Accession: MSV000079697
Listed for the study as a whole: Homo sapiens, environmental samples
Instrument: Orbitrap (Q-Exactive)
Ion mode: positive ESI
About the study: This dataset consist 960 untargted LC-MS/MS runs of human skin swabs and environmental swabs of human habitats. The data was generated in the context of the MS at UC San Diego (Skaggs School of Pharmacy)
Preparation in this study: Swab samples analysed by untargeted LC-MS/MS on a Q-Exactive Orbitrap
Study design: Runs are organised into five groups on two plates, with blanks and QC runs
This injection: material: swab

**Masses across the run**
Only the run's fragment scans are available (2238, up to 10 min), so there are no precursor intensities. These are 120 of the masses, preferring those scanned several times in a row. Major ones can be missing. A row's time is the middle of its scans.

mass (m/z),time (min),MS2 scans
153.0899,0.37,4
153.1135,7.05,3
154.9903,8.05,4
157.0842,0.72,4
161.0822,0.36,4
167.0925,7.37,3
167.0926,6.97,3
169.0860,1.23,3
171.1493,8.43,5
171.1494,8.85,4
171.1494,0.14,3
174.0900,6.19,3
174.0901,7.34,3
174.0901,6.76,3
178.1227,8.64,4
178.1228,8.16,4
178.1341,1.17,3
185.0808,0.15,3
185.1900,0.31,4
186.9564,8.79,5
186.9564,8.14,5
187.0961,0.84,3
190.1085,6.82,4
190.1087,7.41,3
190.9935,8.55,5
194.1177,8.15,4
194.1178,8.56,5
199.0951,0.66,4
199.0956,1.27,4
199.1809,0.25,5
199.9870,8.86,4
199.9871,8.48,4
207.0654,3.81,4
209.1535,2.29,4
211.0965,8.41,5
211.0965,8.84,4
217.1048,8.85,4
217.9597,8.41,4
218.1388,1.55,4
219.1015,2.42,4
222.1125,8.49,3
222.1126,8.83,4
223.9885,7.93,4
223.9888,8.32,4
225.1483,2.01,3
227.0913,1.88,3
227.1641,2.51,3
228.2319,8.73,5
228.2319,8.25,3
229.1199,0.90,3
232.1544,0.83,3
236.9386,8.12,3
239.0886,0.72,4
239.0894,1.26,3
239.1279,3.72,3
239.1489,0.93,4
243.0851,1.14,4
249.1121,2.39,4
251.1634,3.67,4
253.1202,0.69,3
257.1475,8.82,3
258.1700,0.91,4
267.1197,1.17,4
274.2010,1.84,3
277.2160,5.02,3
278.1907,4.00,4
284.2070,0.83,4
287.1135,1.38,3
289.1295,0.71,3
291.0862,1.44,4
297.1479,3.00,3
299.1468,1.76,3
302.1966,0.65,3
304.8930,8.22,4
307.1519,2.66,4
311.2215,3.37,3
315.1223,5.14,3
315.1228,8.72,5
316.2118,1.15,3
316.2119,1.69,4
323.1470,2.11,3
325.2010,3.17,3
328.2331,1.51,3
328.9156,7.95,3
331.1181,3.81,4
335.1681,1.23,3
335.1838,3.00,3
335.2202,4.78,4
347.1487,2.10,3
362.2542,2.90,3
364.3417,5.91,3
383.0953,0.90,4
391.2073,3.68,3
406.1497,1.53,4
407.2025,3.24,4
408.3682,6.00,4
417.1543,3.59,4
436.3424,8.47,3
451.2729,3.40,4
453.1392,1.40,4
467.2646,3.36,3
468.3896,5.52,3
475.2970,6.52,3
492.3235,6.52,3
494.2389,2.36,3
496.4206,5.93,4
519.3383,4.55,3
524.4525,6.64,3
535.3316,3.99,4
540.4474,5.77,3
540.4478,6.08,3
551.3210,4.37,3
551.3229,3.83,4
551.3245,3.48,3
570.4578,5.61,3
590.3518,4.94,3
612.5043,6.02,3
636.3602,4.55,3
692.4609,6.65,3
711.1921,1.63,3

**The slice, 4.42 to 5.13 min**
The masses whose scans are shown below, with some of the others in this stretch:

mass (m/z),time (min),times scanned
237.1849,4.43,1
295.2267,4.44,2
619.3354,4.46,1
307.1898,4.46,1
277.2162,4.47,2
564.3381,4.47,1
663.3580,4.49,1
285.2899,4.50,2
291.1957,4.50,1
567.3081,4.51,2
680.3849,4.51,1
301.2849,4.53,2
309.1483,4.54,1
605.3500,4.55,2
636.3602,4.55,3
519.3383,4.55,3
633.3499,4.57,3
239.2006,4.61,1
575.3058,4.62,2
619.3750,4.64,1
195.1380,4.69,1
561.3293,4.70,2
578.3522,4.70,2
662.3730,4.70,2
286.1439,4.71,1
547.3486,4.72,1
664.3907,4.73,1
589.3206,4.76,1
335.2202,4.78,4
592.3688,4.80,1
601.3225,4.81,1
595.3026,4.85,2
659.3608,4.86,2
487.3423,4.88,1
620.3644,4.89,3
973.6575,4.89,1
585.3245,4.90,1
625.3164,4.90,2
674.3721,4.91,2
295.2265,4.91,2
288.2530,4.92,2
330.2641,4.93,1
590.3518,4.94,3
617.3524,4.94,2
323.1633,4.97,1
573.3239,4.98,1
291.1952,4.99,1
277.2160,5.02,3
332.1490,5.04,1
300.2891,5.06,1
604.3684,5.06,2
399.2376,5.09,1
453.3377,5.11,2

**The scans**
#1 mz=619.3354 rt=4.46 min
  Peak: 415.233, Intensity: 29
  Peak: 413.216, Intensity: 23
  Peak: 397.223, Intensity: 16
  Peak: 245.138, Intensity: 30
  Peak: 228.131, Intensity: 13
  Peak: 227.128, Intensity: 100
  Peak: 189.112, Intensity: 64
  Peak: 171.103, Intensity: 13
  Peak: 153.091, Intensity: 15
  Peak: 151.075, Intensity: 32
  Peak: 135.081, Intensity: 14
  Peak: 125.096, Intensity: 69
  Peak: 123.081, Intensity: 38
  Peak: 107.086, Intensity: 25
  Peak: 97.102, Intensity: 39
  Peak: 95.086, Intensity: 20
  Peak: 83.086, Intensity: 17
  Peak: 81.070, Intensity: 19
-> Ion formula probably C30H51O13+.
Annotated peaks:
415.233 C21H35O8+
413.216 C21H33O8+
397.223 C21H33O7+
227.128 C12H19O4+
189.112 C9H17O4+
153.091 C9H13O2+
151.075 C9H11O2+
135.081 C9H11O+
107.086 C8H11+
97.102 C7H13+
95.086 C7H11+
83.086 C6H11+
81.070 C6H9+

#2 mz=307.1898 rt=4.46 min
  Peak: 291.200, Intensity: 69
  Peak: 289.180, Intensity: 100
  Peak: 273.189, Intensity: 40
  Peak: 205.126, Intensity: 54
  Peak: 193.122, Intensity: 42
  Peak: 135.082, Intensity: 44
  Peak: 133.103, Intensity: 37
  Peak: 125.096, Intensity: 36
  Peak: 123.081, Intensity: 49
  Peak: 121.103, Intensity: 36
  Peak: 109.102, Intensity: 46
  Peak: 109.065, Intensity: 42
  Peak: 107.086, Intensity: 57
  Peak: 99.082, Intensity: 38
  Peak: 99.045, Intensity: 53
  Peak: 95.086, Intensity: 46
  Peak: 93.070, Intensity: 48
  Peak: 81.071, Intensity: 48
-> Precursor loses H2O to 289.180. Low-mass fragments fit 109.102 C8H13+, 109.065 C7H9O+, 107.086 C8H11+, 99.045 C5H7O2+, 95.086 C7H11+, 93.070 C7H9+. Formula: undetermined. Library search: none.

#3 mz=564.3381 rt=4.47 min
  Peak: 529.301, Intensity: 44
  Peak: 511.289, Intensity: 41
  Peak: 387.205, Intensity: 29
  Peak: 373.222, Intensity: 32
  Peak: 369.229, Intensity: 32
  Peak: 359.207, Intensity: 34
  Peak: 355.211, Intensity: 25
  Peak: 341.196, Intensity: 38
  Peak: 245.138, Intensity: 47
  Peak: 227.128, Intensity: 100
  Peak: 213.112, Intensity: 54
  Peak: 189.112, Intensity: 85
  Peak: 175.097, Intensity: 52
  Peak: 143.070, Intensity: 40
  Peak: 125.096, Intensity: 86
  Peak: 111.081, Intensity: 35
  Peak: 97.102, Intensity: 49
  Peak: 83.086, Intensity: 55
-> Ion formula probably C27H50NO11+.
Annotated peaks:
529.301 C27H45O10+ loss of H2O + NH3
511.289 C27H43O9+ loss of 2 H2O + NH3
373.222 C19H33O7+ loss of C8H17NO4
369.229 C20H33O6+ loss of C7H17NO5
359.207 C18H31O7+
355.211 C19H31O6+
341.196 C18H29O6+
245.138 C12H21O5+
227.128 C12H19O4+
213.112 C11H17O4+
189.112 C9H17O4+
175.097 C8H15O4+
143.070 C7H11O3+
111.081 C7H11O+
97.102 C7H13+
83.086 C6H11+

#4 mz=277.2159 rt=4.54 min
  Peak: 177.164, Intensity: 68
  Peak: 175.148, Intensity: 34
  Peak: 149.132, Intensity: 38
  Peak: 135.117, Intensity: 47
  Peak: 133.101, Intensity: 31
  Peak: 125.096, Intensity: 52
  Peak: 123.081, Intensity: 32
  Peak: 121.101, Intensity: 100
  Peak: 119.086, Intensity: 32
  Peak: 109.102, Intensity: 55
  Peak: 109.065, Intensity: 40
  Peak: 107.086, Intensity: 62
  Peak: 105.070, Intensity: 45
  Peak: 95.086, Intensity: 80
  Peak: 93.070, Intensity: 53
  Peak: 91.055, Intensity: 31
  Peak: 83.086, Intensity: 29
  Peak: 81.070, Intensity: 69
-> Composition C18H29O2+; not identified further. Estimated probability 1.00.
Annotated peaks:
177.164 C13H21+ loss of C5H8O2
175.148 C13H19+ loss of C5H10O2
149.132 C11H17+ loss of C7H12O2
135.117 C10H15+ loss of C8H14O2
133.101 C10H13+ loss of C8H16O2
121.101 C9H13+ loss of C9H16O2
119.086 C9H11+ loss of C9H18O2
109.102 C8H13+ loss of C10H16O2
109.065 C7H9O+ loss of C11H20O
107.086 C8H11+ loss of C10H18O2
105.070 C8H9+ loss of C10H20O2
95.086 C7H11+ loss of C11H18O2
93.070 C7H9+ loss of C11H20O2
91.055 C7H7+ loss of C11H22O2
83.086 C6H11+ loss of C12H18O2
81.070 C6H9+ loss of C12H20O2

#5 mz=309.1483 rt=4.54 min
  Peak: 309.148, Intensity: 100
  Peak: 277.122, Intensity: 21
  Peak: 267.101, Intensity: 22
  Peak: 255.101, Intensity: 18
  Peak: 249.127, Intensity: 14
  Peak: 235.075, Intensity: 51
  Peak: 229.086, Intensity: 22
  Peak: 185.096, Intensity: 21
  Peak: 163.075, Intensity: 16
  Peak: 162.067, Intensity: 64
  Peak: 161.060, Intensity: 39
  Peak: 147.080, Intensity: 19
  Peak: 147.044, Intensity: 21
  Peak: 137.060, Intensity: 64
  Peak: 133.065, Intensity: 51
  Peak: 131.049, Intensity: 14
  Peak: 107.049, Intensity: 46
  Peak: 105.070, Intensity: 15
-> Composition C20H21O3+; not identified further. Estimated probability 0.98.
Annotated peaks:
309.148 C20H21O3+ (precursor)
277.122 C19H17O2+ loss of CH4O
267.101 C17H15O3+ loss of C3H6
255.101 C16H15O3+ loss of C4H6
249.127 C18H17O+ loss of C2H4O2
235.075 C16H11O2+ loss of C4H10O
229.086 C14H13O3+ loss of C6H8
185.096 C13H13O+ loss of C7H8O2
163.075 C10H11O2+ loss of C10H10O
162.067 C10H10O2+•
161.060 C10H9O2+ loss of C10H12O
147.080 C10H11O+ loss of C10H10O2
147.044 C9H7O2+ loss of C11H14O
137.060 C8H9O2+ loss of C12H12O
133.065 C9H9O+ loss of C11H12O2
131.049 C9H7O+ loss of C11H14O2
107.049 C7H7O+
105.070 C8H9+

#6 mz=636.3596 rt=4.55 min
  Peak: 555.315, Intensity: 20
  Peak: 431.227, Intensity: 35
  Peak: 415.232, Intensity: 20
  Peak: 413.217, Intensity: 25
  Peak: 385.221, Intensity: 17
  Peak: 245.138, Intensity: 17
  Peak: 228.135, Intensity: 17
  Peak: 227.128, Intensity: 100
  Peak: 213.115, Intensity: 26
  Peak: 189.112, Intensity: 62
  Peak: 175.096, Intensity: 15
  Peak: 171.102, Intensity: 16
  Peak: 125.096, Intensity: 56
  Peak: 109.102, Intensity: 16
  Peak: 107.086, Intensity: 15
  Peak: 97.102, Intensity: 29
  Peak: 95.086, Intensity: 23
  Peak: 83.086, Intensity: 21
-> Composition C30H54NO13+; not identified further. Estimated probability 0.98.
Annotated peaks:
555.315 C29H47O10+
431.227 C21H35O9+
415.232 C21H35O8+
413.217 C21H33O8+
385.221 C20H33O7+
245.138 C12H21O5+
227.128 C12H19O4+
213.115 C14H15NO+•
189.112 C9H17O4+
175.096 C8H15O4+
171.102 C9H15O3+
109.102 C8H13+
107.086 C8H11+
97.102 C7H13+
95.086 C7H11+
83.086 C6H11+

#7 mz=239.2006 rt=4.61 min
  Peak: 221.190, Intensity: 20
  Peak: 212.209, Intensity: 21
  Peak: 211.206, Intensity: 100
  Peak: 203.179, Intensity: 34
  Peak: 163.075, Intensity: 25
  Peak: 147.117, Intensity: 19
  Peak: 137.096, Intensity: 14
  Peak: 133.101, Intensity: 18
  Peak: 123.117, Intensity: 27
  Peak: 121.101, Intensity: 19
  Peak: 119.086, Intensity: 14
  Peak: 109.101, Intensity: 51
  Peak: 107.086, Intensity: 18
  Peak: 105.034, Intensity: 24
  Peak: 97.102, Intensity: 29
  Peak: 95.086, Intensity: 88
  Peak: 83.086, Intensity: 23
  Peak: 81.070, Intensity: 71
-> Composition C15H27O2+; not identified further. Estimated probability 1.00.
Annotated peaks:
221.190 C15H25O+ loss of H2O
211.206 C14H27O+ loss of CO
203.179 C15H23+ loss of 2 H2O
137.096 C9H13O+ loss of C6H14O
123.117 C9H15+ loss of C6H12O2
121.101 C9H13+ loss of C6H14O2
119.086 C9H11+
109.101 C8H13+ loss of C7H14O2
107.086 C8H11+ loss of C7H16O2
97.102 C7H13+ loss of C8H14O2
95.086 C7H11+ loss of C8H16O2
83.086 C6H11+ loss of C9H16O2
81.070 C6H9+ loss of C9H18O2

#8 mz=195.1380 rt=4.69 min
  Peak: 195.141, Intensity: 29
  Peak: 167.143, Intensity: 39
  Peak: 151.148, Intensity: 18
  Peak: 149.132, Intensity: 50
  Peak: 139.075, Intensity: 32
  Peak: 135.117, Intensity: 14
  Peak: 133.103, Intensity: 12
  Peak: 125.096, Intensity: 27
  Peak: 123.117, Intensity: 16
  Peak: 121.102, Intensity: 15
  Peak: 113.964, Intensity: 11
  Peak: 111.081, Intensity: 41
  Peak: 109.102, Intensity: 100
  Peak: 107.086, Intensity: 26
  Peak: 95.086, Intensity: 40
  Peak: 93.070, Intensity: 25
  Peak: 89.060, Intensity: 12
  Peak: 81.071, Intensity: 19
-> C12H19O2+; most likely C12H18O2 as [M+H]+. No structure assigned. Estimated probability 0.88.
Annotated peaks:
167.143 C11H19O+ loss of CO
151.148 C11H19+ loss of CO2
149.132 C11H17+ loss of CH2O2
139.075 C8H11O2+ loss of C4H8
135.117 C10H15+ loss of C2H4O2
123.117 C9H15+ loss of C3H4O2
121.102 C9H13+ loss of C3H6O2
111.081 C7H11O+ loss of C5H8O
109.102 C8H13+ loss of C4H6O2
107.086 C8H11+ loss of C4H8O2
95.086 C7H11+ loss of C5H8O2
93.070 C7H9+ loss of C5H10O2

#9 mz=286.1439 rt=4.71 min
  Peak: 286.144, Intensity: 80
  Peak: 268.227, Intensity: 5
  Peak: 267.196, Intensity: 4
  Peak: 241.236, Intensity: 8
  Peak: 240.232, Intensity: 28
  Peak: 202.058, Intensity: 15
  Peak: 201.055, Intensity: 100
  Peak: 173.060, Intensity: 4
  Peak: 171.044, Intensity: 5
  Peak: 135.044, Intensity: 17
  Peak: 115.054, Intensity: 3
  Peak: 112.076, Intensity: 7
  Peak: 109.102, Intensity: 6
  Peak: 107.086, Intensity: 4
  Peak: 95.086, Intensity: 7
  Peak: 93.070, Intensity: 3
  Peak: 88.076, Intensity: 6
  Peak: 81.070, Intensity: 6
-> Tentative: Piperine (C17H19NO3, [M+H]+), O=C(C=CC=Cc1ccc2c(c1)OCO2)N1CCCCC1, or a close isomer.
Annotated peaks:
286.144 C17H20NO3+ (precursor)
201.055 C12H9O3+ loss of C5H11N
173.060 C11H9O2+ loss of C6H11NO
171.044 C11H7O2+ loss of C6H13NO
135.044 C8H7O2+ loss of C9H13NO
115.054 C9H7+ loss of C8H13NO3
112.076 C6H10NO+ loss of C11H10O2

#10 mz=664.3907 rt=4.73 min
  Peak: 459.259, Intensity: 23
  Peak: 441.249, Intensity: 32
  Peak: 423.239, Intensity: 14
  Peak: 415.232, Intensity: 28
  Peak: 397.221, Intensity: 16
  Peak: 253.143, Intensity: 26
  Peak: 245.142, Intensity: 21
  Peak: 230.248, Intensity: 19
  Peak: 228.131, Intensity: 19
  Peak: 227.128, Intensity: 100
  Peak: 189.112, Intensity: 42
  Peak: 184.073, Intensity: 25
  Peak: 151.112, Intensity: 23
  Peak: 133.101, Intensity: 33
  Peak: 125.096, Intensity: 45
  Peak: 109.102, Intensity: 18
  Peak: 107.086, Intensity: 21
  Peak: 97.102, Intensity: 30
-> Composition C32H58NO13+; not identified further. Estimated probability 0.99.
Annotated peaks:
459.259 C23H39O9+
441.249 C23H37O8+
415.232 C21H35O8+
253.143 C14H21O4+
245.142 C15H19NO2+•
230.248 C14H32NO+
227.128 C12H19O4+
189.112 C9H17O4+
151.112 C10H15O+
133.101 C10H13+
109.102 C8H13+
107.086 C8H11+
97.102 C7H13+

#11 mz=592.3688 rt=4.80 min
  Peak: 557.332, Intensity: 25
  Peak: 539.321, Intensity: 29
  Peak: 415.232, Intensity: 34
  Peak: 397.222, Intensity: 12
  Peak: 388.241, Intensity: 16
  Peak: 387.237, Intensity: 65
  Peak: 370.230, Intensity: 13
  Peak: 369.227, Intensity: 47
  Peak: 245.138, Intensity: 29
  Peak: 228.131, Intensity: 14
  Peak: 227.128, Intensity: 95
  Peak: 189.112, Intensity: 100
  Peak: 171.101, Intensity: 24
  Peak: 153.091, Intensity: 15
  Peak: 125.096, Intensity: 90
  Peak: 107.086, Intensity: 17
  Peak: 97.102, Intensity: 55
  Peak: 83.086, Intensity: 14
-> C29H54NO11+; most likely C29H50O11 as [M+NH4]+. No structure assigned. Estimated probability 1.00.
Annotated peaks:
557.332 C29H49O10+ loss of H2O + NH3
539.321 C29H47O9+ loss of 2 H2O + NH3
415.232 C21H35O8+ loss of C8H19NO3
387.237 C20H35O7+
369.227 C20H33O6+
245.138 C12H21O5+
227.128 C12H19O4+
189.112 C9H17O4+
171.101 C9H15O3+
153.091 C9H13O2+
107.086 C8H11+
97.102 C7H13+
83.086 C6H11+

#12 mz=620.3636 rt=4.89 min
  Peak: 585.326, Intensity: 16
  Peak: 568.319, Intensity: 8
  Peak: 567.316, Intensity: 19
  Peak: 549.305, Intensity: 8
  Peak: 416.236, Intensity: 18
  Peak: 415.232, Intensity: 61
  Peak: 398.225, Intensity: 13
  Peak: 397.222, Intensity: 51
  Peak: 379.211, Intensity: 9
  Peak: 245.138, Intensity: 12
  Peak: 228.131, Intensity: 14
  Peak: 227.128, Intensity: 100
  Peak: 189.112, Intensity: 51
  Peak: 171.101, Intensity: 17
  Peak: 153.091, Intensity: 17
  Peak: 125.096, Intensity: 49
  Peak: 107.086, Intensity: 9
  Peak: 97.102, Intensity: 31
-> Ion formula probably C30H54NO12+.
Annotated peaks:
585.326 C30H49O11+ loss of H2O + NH3
567.316 C30H47O10+ loss of 2 H2O + NH3
549.305 C30H45O9+
415.232 C21H35O8+
397.222 C21H33O7+
245.138 C12H21O5+
227.128 C12H19O4+
189.112 C9H17O4+
171.101 C9H15O3+
153.091 C9H13O2+
107.086 C8H11+
97.102 C7H13+

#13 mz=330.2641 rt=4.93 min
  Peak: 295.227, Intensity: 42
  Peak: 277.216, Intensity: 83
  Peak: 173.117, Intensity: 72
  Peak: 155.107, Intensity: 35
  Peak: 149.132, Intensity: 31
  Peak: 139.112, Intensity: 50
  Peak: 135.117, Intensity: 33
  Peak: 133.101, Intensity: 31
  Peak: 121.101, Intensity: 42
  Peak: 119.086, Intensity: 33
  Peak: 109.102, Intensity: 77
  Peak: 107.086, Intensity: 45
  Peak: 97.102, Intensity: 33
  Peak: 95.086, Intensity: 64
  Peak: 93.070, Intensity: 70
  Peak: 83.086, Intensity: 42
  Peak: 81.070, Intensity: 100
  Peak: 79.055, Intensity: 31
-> C18H36NO4+; most likely C18H32O4 as [M+NH4]+. No structure assigned. Estimated probability 0.96.
Annotated peaks:
295.227 C18H31O3+ loss of H2O + NH3
277.216 C18H29O2+ loss of 2 H2O + NH3
173.117 C9H17O3+ loss of C9H19NO
155.107 C9H15O2+ loss of C9H21NO2
149.132 C11H17+
139.112 C9H15O+ loss of C9H21NO3
135.117 C10H15+
133.101 C10H13+
121.101 C9H13+
119.086 C9H11+
109.102 C8H13+
107.086 C8H11+
97.102 C7H13+
95.086 C7H11+
93.070 C7H9+
83.086 C6H11+
81.070 C6H9+
79.055 C6H7+

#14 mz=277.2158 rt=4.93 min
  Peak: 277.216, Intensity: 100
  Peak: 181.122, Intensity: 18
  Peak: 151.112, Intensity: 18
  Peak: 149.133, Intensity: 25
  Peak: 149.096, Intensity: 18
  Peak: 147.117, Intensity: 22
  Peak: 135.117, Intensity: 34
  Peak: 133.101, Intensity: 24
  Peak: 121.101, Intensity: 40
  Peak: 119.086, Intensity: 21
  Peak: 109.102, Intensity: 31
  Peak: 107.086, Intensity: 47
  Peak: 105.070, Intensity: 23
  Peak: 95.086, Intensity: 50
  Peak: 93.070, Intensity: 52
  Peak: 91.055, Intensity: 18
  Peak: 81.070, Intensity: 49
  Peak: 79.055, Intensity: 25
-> Composition C18H29O2+; not identified further. Estimated probability 1.00.
Annotated peaks:
277.216 C18H29O2+ (precursor)
181.122 C11H17O2+ loss of C7H12
151.112 C10H15O+ loss of C8H14O
149.133 C11H17+ loss of C7H12O2
149.096 C10H13O+ loss of C8H16O
147.117 C11H15+ loss of C7H14O2
135.117 C10H15+ loss of C8H14O2
133.101 C10H13+ loss of C8H16O2
121.101 C9H13+ loss of C9H16O2
119.086 C9H11+ loss of C9H18O2
109.102 C8H13+ loss of C10H16O2
107.086 C8H11+ loss of C10H18O2
105.070 C8H9+ loss of C10H20O2
95.086 C7H11+ loss of C11H18O2
93.070 C7H9+ loss of C11H20O2
91.055 C7H7+ loss of C11H22O2
81.070 C6H9+ loss of C12H20O2
79.055 C6H7+ loss of C12H22O2

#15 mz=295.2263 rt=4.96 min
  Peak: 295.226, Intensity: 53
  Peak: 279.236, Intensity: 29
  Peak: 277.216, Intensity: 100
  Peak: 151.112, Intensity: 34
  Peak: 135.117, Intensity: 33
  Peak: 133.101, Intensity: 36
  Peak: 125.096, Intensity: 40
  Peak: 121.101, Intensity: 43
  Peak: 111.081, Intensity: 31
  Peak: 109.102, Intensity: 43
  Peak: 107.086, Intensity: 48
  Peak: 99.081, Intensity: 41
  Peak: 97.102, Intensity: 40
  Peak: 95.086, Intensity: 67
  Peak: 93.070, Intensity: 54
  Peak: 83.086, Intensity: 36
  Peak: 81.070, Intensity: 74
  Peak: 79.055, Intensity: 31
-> Elutes with scan 13, and the two masses fit one molecule, C18H32O4, as [M+NH4]+ there and [M+H-H2O]+ here. So this ion is probably C18H31O3+.
Annotated peaks:
295.226 C18H31O3+ (precursor)
277.216 C18H29O2+ loss of H2O
151.112 C10H15O+ loss of C8H16O2
135.117 C10H15+ loss of C8H16O3
133.101 C10H13+ loss of C8H18O3
121.101 C9H13+ loss of C9H18O3
111.081 C7H11O+ loss of C11H20O2
109.102 C8H13+ loss of C10H18O3
107.086 C8H11+ loss of C10H20O3
99.081 C6H11O+ loss of C12H20O2
97.102 C7H13+ loss of C11H18O3
95.086 C7H11+
93.070 C7H9+
83.086 C6H11+
81.070 C6H9+
79.055 C6H7+

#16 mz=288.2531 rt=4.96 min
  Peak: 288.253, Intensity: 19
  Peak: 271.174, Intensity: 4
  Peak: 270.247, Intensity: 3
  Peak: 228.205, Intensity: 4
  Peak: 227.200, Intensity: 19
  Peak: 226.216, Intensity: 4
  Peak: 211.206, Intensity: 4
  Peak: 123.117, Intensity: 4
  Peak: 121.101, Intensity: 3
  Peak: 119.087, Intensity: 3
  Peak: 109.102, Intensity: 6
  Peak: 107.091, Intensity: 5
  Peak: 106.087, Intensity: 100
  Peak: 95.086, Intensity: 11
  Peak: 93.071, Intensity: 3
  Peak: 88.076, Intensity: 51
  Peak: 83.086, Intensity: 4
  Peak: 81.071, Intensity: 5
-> [M+H]+ of C16H33NO3. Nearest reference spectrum Lauryl diethanolamide, C(CCC)CCCCCCCC(=O)N(CCO)CCO; the fit is partial, so an isomer is as likely. The spectrum does not place double bonds or branches. Belongs to Lipids and lipid-like molecules > Fatty Acyls.
Annotated peaks:
288.253 C16H34NO3+ (precursor)
227.200 C14H27O2+ loss of C2H7NO
109.102 C8H13+
106.087 C4H12NO2+ loss of C12H22O
95.086 C7H11+
88.076 C4H10NO+
83.086 C6H11+

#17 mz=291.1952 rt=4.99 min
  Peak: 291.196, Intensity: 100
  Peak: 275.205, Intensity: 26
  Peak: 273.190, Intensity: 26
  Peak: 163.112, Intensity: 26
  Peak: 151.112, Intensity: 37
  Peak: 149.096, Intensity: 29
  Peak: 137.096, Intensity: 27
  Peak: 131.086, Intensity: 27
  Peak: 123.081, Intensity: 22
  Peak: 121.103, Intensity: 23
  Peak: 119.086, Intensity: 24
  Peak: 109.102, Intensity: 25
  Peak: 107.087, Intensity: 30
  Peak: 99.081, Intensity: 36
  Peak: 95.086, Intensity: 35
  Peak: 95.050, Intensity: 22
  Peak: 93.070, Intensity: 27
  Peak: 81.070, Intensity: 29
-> Composition C18H27O3+; not identified further. Estimated probability 1.00.
Annotated peaks:
291.196 C18H27O3+ (precursor)
163.112 C11H15O+ loss of C7H12O2
151.112 C10H15O+ loss of C8H12O2
149.096 C10H13O+ loss of C8H14O2
137.096 C9H13O+ loss of C9H14O2
131.086 C10H11+ loss of C8H16O3
119.086 C9H11+ loss of C9H16O3
109.102 C8H13+ loss of C10H14O3
99.081 C6H11O+ loss of C12H16O2
95.086 C7H11+ loss of C11H16O3
95.050 C6H7O+ loss of C12H20O2
93.070 C7H9+ loss of C11H18O3
81.070 C6H9+

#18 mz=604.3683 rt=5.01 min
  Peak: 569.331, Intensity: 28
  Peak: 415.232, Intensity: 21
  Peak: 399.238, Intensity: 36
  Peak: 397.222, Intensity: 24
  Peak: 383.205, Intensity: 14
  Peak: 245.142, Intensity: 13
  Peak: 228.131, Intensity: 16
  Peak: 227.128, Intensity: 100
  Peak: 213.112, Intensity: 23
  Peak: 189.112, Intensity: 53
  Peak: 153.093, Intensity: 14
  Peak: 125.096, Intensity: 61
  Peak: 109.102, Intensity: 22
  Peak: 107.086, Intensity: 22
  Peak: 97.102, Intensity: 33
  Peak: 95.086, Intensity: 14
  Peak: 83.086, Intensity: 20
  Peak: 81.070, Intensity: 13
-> C30H54NO11+; most likely C30H50O11 as [M+NH4]+. No structure assigned. Estimated probability 0.96. Likely class: Glycerolipids.
Annotated peaks:
569.331 C30H49O10+ loss of H2O + NH3
399.238 C21H35O7+
397.222 C21H33O7+
245.142 C15H19NO2+•
227.128 C12H19O4+
213.112 C11H17O4+
189.112 C9H17O4+
109.102 C8H13+
107.086 C8H11+
97.102 C7H13+
95.086 C7H11+
83.086 C6H11+
81.070 C6H9+

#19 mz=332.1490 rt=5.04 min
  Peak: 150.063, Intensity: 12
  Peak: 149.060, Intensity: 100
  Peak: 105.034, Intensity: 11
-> C18H18O5, seen as [M+NH4]+; assigned to Diethylene glycol dibenzoate, O=C(OCCOCCOC(=O)c1ccccc1)c1ccccc1. Estimated probability 0.97. Likely class: Benzene and substituted derivatives.
Annotated peaks:
149.060 C9H9O2+ (piece *CCOC(=O)c1ccccc1)
105.034 C7H5O+ benzoyl
Possible structures for C18H18O5 [M+NH4]+ (probability):
Diethylene glycol dibenzoate, O=C(OCCOCCOC(=O)c1ccccc1)c1ccccc1, p=97%
other, p=3%

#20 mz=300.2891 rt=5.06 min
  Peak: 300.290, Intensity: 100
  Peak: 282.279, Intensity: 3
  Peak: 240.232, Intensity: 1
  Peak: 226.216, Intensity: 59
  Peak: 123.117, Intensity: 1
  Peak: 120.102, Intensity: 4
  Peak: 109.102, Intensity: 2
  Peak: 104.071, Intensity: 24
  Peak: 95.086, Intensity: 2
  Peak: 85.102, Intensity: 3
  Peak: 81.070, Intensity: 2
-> Composition C18H38NO2+; not identified further. Estimated probability 0.94.
Annotated peaks:
300.290 C18H38NO2+ (precursor)
282.279 C18H36NO+ loss of H2O
226.216 C14H28NO+ loss of C4H10O
120.102 C5H14NO2+ loss of C13H24
104.071 C4H10NO2+ loss of C14H28
85.102 C6H13+

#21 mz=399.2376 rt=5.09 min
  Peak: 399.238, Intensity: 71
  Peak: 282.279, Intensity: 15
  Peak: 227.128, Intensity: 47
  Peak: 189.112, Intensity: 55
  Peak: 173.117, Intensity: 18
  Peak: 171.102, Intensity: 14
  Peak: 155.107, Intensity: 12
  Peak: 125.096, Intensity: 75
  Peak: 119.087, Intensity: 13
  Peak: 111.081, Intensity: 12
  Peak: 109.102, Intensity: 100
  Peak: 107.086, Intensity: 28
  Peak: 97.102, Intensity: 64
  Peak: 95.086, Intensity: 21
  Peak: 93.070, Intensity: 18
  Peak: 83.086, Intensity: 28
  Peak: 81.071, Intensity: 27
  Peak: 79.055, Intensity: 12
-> Composition C21H35O7+; not identified further. Possibly formed in the source. Estimated probability 0.94.
Annotated peaks:
399.238 C21H35O7+ (precursor)
227.128 C12H19O4+ loss of C9H16O3
189.112 C9H17O4+
173.117 C9H17O3+
171.102 C9H15O3+
155.107 C9H15O2+
111.081 C7H11O+
109.102 C8H13+
107.086 C8H11+
97.102 C7H13+
95.086 C7H11+
93.070 C7H9+
83.086 C6H11+
81.071 C6H9+
79.055 C6H7+

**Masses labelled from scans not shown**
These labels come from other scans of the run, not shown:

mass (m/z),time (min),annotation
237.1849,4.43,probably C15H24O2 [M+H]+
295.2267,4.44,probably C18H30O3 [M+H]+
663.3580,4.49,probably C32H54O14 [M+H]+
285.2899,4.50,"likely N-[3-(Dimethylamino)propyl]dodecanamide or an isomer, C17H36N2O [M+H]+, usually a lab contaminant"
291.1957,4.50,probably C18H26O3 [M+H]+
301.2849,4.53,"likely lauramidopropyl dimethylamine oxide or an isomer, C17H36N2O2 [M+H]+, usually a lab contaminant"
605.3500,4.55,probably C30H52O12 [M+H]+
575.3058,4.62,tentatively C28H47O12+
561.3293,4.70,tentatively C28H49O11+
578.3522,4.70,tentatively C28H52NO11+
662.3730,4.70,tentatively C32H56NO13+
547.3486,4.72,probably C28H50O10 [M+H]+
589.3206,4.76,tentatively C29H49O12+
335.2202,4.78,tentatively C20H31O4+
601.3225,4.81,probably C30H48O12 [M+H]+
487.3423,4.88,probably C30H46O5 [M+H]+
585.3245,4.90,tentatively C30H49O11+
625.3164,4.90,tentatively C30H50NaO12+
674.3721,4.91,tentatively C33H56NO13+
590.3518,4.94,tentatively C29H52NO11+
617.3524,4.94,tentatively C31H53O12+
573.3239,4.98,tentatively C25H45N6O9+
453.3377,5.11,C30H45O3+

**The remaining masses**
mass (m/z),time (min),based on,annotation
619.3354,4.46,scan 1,tentatively C30H51O13+
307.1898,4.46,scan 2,unassigned
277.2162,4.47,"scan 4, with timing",probably [M+H-H2O]+ of the molecule that gives 295.2267 (C18H30O3)
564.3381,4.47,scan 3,tentatively C27H50NO11+
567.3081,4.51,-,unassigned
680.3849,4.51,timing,probably [M+NH4]+ of the molecule that gives 663.3580 (C32H54O14)
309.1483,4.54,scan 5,C20H21O3+
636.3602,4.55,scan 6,C30H54NO13+
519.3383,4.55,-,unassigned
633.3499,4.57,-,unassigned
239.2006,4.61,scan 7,C15H27O2+
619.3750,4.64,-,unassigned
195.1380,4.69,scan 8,probably C12H18O2 [M+H]+
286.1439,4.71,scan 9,"tentatively Piperine or an isomer, C17H19NO3 [M+H]+"
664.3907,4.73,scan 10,C32H58NO13+
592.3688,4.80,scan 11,probably C29H50O11 [M+NH4]+
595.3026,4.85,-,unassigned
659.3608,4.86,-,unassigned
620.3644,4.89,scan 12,tentatively C30H54NO12+
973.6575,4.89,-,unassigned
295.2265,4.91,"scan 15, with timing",probably [M+H-H2O]+ of the molecule that gives 330.2641 (C18H32O4)
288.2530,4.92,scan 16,"tentatively Lauryl diethanolamide or an isomer, C16H33NO3 [M+H]+, usually a lab contaminant"
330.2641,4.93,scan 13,probably C18H32O4 [M+NH4]+
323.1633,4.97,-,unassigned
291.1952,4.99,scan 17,C18H27O3+
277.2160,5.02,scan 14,C18H29O2+
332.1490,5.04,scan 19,"Diethylene glycol dibenzoate, C18H18O5 [M+NH4]+, usually a lab contaminant"
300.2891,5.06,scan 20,C18H38NO2+
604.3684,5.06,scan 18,probably C30H50O11 [M+NH4]+
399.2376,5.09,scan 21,C21H35O7+

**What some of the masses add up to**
- At 4.44 min, 2 masses probably come from one molecule, C18H30O3: 295.2267 [M+H]+ and 277.2162 [M+H-H2O]+.
- At 4.49 min, 2 masses probably come from one molecule, C32H54O14: 663.3580 [M+H]+ and 680.3849 [M+NH4]+.
- At 4.93 min, 2 masses probably come from one molecule, C18H32O4: 330.2641 [M+NH4]+ and 295.2265 [M+H-H2O]+.